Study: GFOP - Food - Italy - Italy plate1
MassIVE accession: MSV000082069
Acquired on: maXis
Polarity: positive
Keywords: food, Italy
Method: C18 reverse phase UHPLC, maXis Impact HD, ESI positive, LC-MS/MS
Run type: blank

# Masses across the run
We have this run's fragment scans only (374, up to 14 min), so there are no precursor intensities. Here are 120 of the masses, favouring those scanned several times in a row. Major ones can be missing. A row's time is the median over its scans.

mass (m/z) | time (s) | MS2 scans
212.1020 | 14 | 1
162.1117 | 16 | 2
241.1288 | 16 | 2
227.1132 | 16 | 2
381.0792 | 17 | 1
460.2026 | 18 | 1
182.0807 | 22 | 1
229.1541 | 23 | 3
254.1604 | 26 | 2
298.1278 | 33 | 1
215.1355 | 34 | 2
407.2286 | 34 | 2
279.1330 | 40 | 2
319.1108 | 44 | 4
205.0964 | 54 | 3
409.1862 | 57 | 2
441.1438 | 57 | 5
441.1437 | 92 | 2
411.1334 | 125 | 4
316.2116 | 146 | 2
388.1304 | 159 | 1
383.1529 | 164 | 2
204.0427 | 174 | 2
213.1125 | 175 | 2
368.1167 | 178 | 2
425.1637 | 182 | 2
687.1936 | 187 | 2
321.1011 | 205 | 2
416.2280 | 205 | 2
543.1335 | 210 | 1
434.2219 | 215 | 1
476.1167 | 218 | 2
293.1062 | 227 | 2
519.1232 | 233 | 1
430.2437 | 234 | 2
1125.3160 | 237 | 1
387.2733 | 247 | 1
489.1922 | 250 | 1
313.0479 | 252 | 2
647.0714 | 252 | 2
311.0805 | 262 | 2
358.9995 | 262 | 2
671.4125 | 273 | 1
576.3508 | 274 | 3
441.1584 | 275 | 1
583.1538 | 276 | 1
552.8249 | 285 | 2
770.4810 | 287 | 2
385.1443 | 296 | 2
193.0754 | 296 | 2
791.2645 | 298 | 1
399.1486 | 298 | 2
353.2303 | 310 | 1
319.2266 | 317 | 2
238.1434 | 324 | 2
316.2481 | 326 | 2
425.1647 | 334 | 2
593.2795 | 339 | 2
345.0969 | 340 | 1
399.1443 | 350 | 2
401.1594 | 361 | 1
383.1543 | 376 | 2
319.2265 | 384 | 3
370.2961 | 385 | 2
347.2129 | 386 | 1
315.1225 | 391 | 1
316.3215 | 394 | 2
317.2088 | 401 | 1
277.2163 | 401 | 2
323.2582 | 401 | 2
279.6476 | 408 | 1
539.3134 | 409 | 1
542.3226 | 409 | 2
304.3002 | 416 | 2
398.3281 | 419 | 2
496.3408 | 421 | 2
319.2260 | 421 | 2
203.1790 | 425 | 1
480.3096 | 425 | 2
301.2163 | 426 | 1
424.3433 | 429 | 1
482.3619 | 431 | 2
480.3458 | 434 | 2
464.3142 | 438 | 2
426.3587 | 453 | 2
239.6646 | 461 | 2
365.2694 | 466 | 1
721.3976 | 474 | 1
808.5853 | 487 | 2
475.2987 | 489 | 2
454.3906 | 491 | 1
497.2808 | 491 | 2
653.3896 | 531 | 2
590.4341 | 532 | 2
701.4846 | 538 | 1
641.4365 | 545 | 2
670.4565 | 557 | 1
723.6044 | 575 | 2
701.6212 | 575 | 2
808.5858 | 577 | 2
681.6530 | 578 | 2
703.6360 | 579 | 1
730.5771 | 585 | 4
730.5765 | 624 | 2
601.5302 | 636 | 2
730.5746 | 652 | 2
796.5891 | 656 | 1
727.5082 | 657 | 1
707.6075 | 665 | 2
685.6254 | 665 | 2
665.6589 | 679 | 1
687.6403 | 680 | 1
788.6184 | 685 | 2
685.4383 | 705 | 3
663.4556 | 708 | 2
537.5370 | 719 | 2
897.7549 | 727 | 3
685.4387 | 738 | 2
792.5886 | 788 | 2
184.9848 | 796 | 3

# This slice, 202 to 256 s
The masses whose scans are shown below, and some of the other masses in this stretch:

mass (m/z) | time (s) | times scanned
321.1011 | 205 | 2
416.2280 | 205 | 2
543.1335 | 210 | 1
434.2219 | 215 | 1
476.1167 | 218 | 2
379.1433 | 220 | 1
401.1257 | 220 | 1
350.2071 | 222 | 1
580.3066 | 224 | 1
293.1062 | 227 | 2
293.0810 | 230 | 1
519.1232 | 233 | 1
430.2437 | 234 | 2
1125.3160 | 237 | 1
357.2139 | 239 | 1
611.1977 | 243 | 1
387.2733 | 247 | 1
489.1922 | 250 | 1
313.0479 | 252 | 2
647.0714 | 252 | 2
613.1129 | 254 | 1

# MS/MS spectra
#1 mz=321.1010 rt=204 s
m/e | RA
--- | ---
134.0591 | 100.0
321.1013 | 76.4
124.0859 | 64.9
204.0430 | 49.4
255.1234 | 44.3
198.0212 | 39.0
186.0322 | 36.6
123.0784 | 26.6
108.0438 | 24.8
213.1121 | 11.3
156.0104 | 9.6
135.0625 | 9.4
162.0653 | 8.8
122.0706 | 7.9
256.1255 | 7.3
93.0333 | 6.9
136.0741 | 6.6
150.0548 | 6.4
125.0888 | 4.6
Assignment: [M+H]+ of N4-Acetylsulfamethazine (C14H16N4O3S); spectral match. CC(=O)Nc1ccc(S(=O)(=O)Nc2nc(C)cc(C)n2)cc1.
Fragment ions: 122.0706 C6H8N3+ (piece *Nc1nc(C)cc(C)n1); 124.0859 C6H10N3+ (piece *Nc1nc(C)cc(C)n1); 134.0591 C8H8NO+ (piece *c1ccc(NC(C)=O)cc1); 150.0548 C8H8NO2+ (C6H9N3OS lost); 156.0104 C6H6NO2S+ (C8H11N3O lost); 162.0653 C8H8N3O+ (C6H9NO2S lost); 186.0322 C6H8N3O2S+ (piece *S(=O)(=O)Nc1nc(C)cc(C)n1); 198.0212 C8H8NO3S+ (piece *S(=O)(=O)c1ccc(NC(C)=O)cc1); 204.0430 C6H10N3O3S+ (C8H7N lost); 213.1121 C12H13N4+ (C2H4O3S lost); 255.1234 C14H15N4O+ (H2O2S lost); 321.1013 precursor

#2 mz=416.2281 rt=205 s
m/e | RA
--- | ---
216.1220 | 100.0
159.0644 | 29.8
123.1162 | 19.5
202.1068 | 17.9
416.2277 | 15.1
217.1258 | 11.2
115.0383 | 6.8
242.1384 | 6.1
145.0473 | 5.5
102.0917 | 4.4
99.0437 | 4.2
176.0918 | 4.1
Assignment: Ion C20H34NO8+, likely [M+H]+ of C20H33NO8; structure open.
Chance of each structure for C20H33NO8 [M+H]+: COC(=O)CCC(=O)OCCN1C(C)(C)CC(OC(=O)CCC(=O)O)CC1(C)C (in silico): 17%; other: 83%
Fragment ions: 99.0437 C5H7O2+; 102.0917 C5H12NO+; 115.0383 C5H7O3+; 123.1162 C9H15+; 159.0644 C7H11O4+; 176.0918 C7H14NO4+; 202.1068 C9H16NO4+; 216.1220 C10H18NO4+; 242.1384 C12H20NO4+ (C8H14O4 lost); 416.2277 precursor

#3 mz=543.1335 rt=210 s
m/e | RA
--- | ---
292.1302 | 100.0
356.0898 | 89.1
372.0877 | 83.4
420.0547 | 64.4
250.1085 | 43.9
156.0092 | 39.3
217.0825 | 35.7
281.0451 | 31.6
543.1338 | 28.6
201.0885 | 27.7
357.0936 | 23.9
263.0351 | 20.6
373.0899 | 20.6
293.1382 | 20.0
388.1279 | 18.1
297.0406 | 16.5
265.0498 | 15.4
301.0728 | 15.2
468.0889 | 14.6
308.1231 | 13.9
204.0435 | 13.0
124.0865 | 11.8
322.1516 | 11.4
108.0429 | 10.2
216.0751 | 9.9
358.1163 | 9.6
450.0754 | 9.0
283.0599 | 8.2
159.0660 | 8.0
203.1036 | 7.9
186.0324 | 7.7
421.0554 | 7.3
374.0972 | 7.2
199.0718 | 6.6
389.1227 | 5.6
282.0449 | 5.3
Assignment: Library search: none. Candidate ion formulas, none certain: C17H28N4O14P+, score 0.15.

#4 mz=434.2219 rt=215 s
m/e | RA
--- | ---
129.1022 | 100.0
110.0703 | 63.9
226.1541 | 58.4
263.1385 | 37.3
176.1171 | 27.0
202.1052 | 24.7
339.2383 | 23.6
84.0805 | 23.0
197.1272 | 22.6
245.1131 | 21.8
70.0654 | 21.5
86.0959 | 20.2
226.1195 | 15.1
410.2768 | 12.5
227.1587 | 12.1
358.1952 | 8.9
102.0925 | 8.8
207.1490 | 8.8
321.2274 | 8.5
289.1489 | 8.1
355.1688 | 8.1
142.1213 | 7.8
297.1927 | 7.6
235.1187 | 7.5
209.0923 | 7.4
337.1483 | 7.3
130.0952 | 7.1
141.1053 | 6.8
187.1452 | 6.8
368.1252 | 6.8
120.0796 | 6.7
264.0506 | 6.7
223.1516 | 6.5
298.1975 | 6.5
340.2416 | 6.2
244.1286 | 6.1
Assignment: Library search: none. Formula: undetermined. Small ions: 102.0925 C5H12NO+, 86.0959 C5H12N+, 84.0805 C5H10N+, 70.0654 C4H8N+.

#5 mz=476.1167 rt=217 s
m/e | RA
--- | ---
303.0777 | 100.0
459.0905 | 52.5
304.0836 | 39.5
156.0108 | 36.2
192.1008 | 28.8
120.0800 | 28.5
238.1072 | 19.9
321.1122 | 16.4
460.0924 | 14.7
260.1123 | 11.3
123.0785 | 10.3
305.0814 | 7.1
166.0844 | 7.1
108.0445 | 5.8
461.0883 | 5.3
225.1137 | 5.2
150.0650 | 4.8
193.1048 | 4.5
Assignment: Ion C19H22N7O4S2+, likely [M+H]+ of C19H21N7O4S2; structure open.
Chance of each structure for C19H21N7O4S2 [M+H]+: Cc1cc(C)nc(NS(=O)(=O)c2ccc(NC(N)=NS(=O)(=O)c3ccc(N)cc3)cc2)n1 (in silico): 20%; other: 80%
Fragment ions: 108.0445 C6H6NO+; 120.0800 C8H10N+; 150.0650 C7H8N3O+; 156.0108 C6H6NO2S+; 459.0905 C19H19N6O4S2+ (NH3 lost)

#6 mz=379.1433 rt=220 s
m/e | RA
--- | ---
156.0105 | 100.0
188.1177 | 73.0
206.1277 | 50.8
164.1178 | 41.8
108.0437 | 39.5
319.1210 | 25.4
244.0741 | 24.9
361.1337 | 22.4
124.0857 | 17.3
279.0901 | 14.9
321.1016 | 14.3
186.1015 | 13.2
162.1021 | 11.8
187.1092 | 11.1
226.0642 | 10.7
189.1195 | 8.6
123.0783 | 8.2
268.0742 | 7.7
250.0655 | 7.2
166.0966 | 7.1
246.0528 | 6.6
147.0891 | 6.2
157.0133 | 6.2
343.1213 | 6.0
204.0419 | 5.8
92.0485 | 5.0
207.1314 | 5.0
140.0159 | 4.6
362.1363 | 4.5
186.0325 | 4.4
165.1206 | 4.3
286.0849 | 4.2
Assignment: Ion C17H23N4O4S+, likely [M+H]+ of C17H22N4O4S; structure open.
Fragment ions: 92.0485 C6H6N+; 108.0437 C6H6NO+; 124.0857 C6H10N3+; 140.0159 C6H6NOS+; 156.0105 C6H6NO2S+; 162.1021 C9H12N3+; 164.1178 C9H14N3+; 166.0966 C8H12N3O+; 186.1015 C11H12N3+ (C6H11NO4S lost); 188.1177 C11H14N3+ (C6H9NO4S lost); 206.1277 C11H16N3O+ (C6H7NO3S lost); 226.0642 C9H12N3O2S+ (C8H11NO2 lost); 244.0741 C9H14N3O3S+ (C8H9NO lost); 246.0528 C8H12N3O4S+ (C9H11N lost); 268.0742 C11H14N3O3S+ (C6H9NO lost); 279.0901 C12H15N4O2S+ (C5H8O2 lost); 286.0849 C11H16N3O4S+ (C6H7N lost); 319.1210 C15H19N4O2S+ (C2H4O2 lost); 321.1016 C14H17N4O3S+ (C3H6O lost); 343.1213 C17H19N4O2S+ (2 H2O lost); 361.1337 C17H21N4O3S+ (H2O lost)

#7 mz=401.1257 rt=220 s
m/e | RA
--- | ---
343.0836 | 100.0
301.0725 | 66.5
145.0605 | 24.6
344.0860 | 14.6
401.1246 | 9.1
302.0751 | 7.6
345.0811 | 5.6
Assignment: Comes out with scan 6, and the two masses fit one molecule, C17H22N4O4S, as [M+H]+ there and [M+Na]+ here. The ion is then C17H22N4NaO4S+.

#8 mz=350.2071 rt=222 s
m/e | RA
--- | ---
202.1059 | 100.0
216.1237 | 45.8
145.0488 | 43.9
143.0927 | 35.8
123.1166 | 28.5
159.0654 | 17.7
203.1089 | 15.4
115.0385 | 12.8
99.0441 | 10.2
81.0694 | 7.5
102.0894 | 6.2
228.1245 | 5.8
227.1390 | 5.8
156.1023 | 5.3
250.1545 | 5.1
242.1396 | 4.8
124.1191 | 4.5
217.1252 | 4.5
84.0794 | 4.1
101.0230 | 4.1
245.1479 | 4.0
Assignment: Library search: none. Candidate ion formulas, none certain: C18H28N3O4+, score 0.38. Small ions: 123.1166 C9H15+.

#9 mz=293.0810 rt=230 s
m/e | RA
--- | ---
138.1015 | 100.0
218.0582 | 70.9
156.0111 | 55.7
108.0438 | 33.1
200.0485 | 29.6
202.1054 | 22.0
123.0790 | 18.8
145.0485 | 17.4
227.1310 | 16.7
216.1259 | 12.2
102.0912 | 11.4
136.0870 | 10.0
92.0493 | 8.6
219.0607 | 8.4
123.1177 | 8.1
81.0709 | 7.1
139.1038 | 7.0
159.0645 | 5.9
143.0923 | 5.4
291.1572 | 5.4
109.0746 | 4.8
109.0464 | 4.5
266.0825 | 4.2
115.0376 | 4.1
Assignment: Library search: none. Formula: undetermined. Small ions: 123.1177 C9H15+, 92.0493 C6H6N+, 81.0709 C6H9+.

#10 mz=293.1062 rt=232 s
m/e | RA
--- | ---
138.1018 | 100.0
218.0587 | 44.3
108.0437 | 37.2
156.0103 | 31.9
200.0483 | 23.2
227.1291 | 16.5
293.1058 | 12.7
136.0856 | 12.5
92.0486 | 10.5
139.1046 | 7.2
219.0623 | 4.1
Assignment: Ion C13H17N4O2S+, likely [M+H]+ of C13H16N4O2S; structure open.
Chance of each structure for C13H16N4O2S [M+H]+: 4-amino-N-(4,5,6-trimethylpyrimidin-2-yl)benzenesulfonamide, Cc1nc(NS(=O)(=O)c2ccc(N)cc2)nc(C)c1C: 18%; CCc1cc(C)nc(NS(=O)(=O)c2ccc(N)cc2)n1: 8%; other: 74%
Fragment ions: 92.0486 C6H6N+; 108.0437 C6H6NO+ (C7H11N3OS lost); 136.0856 C7H10N3+ (C6H7NO2S lost); 138.1018 C7H12N3+ (C6H5NO2S lost); 156.0103 C6H6NO2S+ (C7H11N3 lost); 200.0483 C7H10N3O2S+ (C6H7N lost); 227.1291 C13H15N4+ (H2O2S lost); 293.1058 precursor

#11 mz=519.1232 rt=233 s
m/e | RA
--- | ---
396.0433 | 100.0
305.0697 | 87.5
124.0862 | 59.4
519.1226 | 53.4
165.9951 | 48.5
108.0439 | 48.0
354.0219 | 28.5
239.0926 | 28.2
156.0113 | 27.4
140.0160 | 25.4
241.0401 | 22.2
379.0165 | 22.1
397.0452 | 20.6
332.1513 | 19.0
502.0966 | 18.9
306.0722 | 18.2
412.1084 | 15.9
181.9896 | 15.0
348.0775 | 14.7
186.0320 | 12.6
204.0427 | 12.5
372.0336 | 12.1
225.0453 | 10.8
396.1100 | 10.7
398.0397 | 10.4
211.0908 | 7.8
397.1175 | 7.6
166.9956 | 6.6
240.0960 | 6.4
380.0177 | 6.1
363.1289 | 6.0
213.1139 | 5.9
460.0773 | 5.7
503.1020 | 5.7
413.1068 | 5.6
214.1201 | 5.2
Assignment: Ion C20H23N8O5S2+, likely [M+H]+ of C20H22N8O5S2; structure open.
Chance of each structure for C20H22N8O5S2 [M+H]+: Cc1cc(C)nc(NS(=O)(=O)c2ccc(NC(=O)Nc3ccc(S(=O)(=O)N=C(N)N)cc3)cc2)n1 (in silico): 16%; other: 84%
Fragment ions: 108.0439 C6H6NO+; 124.0862 C6H10N3+; 140.0160 C6H6NOS+; 156.0113 C6H6NO2S+; 165.9951 C7H4NO2S+; 181.9896 C7H4NO3S+; 398.0397 C17H12N5O3S2+ (C3H11N3O2 lost); 460.0773 C19H18N5O5S2+ (CH5N3 lost); 502.0966 C20H20N7O5S2+ (NH3 lost); 519.1226 precursor

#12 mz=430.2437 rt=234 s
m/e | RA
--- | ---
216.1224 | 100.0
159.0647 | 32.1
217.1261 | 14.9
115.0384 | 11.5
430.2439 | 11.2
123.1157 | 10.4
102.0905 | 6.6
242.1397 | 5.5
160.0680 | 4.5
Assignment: Likely COC(=O)CCC(=O)OCCN1C(C)(C)CC(OC(=O)CCC(=O)OC)CC1(C)C (C21H35NO8, [M+H]+).
Chance of each structure for C21H35NO8 [M+H]+: COC(=O)CCC(=O)OCCN1C(C)(C)CC(OC(=O)CCC(=O)OC)CC1(C)C: 78%; other: 22%
Fragment ions: 102.0905 C5H12NO+; 115.0384 C5H7O3+ (piece *C(=O)CCC(=O)OC); 123.1157 C9H15+; 159.0647 C7H11O4+ (piece *CCOC(=O)CCC(=O)OC); 216.1224 C10H18NO4+; 242.1397 C12H20NO4+ (C9H16O4 lost); 430.2439 precursor

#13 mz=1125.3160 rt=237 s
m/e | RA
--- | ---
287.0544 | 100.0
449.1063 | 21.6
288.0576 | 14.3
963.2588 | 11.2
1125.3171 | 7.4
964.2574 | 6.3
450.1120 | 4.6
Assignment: Tentatively COc1cc(C=CC(=O)OCC2OC(OC3C(Oc4cc5c(OC6OC(CO)C(O)C(O)C6O)cc(O)cc5[o+]c4-c4ccc(O)c(O)c4)OC(COC(=O)C=Cc4ccc(O)cc4)C(O)C3O)C(O)C(O)C2O)cc(OC)c1O or a related isomer (C53H57O27, [M]+). Class: Flavonoids.
Fragment ions: 287.0544 C15H11O6+; 449.1063 C21H21O11+; 1125.3171 precursor

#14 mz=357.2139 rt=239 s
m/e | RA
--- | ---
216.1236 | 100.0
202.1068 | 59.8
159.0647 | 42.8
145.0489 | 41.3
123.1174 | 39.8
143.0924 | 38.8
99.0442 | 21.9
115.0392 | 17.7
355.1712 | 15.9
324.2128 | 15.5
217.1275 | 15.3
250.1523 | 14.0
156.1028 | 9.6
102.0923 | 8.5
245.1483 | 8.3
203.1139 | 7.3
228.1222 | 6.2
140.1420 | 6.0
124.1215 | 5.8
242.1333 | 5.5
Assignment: Likely magnesium adduct ion: MgC17H34N2O2Cl+.

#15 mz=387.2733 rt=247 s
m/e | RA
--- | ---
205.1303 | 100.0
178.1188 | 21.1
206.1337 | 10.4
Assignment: The ion is C20H36N4NaO2+.
Fragment ions: 178.1188 C9H17NNaO+; 205.1303 C10H18N2NaO+ (C10H18N2O lost)

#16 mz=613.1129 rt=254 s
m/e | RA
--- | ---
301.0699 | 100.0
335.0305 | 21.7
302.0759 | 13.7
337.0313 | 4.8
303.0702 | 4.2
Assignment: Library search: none. Candidate ion formulas, none certain: C27H26NaO15+, score 0.30.

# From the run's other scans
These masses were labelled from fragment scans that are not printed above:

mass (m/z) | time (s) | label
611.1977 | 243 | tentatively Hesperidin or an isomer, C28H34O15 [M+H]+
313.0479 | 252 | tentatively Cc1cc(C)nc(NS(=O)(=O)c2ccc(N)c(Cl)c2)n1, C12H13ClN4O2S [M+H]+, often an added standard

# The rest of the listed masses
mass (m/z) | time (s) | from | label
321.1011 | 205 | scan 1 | putatively N4-Acetylsulfamethazine, C14H16N4O3S [M+H]+
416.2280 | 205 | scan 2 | probably C20H33NO8 [M+H]+
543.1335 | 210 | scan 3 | unlabelled
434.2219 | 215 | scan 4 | unlabelled
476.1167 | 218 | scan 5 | probably C19H21N7O4S2 [M+H]+
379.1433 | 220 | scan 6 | probably C17H22N4O4S [M+H]+
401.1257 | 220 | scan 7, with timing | probably [M+Na]+ of the molecule that gives 379.1433 (C17H22N4O4S)
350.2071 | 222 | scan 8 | unlabelled
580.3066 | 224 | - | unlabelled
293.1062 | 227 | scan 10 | probably C13H16N4O2S [M+H]+
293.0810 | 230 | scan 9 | unlabelled
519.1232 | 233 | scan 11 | probably C20H22N8O5S2 [M+H]+
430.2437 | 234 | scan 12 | likely COC(=O)CCC(=O)OCCN1C(C)(C)CC(OC(=O)CCC(=O)OC)CC1(C)C, C21H35NO8 [M+H]+, usually a lab contaminant
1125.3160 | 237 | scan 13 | tentatively COc1cc(C=CC(=O)OCC2OC(OC3C(Oc4cc5c(OC6OC(CO)C(O)C(O)C6O)cc(O)cc5[o+]c4-c4ccc(O)c(O)c4)OC(COC(=O)C=Cc4ccc(O)cc4)C(O)C3O)C(O)C(O)C2O)cc(OC)c1O or an isomer, C53H57O27 [M]+
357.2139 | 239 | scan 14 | probably a magnesium adduct ion
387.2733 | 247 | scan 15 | C20H36N4NaO2+
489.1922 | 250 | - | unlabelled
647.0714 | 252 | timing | probably [2M+Na]+ of the molecule that gives 313.0479 (tentatively Cc1cc(C)nc(NS(=O)(=O)c2ccc(N)c(Cl)c2)n1), often an added standard
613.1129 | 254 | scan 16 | unlabelled

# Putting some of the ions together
- At 220 s, 2 masses probably come from one molecule, C17H22N4O4S: 379.1433 [M+H]+ and 401.1257 [M+Na]+.
- At 252 s, 2 masses probably come from one molecule, tentatively Cc1cc(C)nc(NS(=O)(=O)c2ccc(N)c(Cl)c2)n1 (C12H13ClN4O2S), often an added standard: 313.0479 [M+H]+ and 647.0714 [2M+Na]+.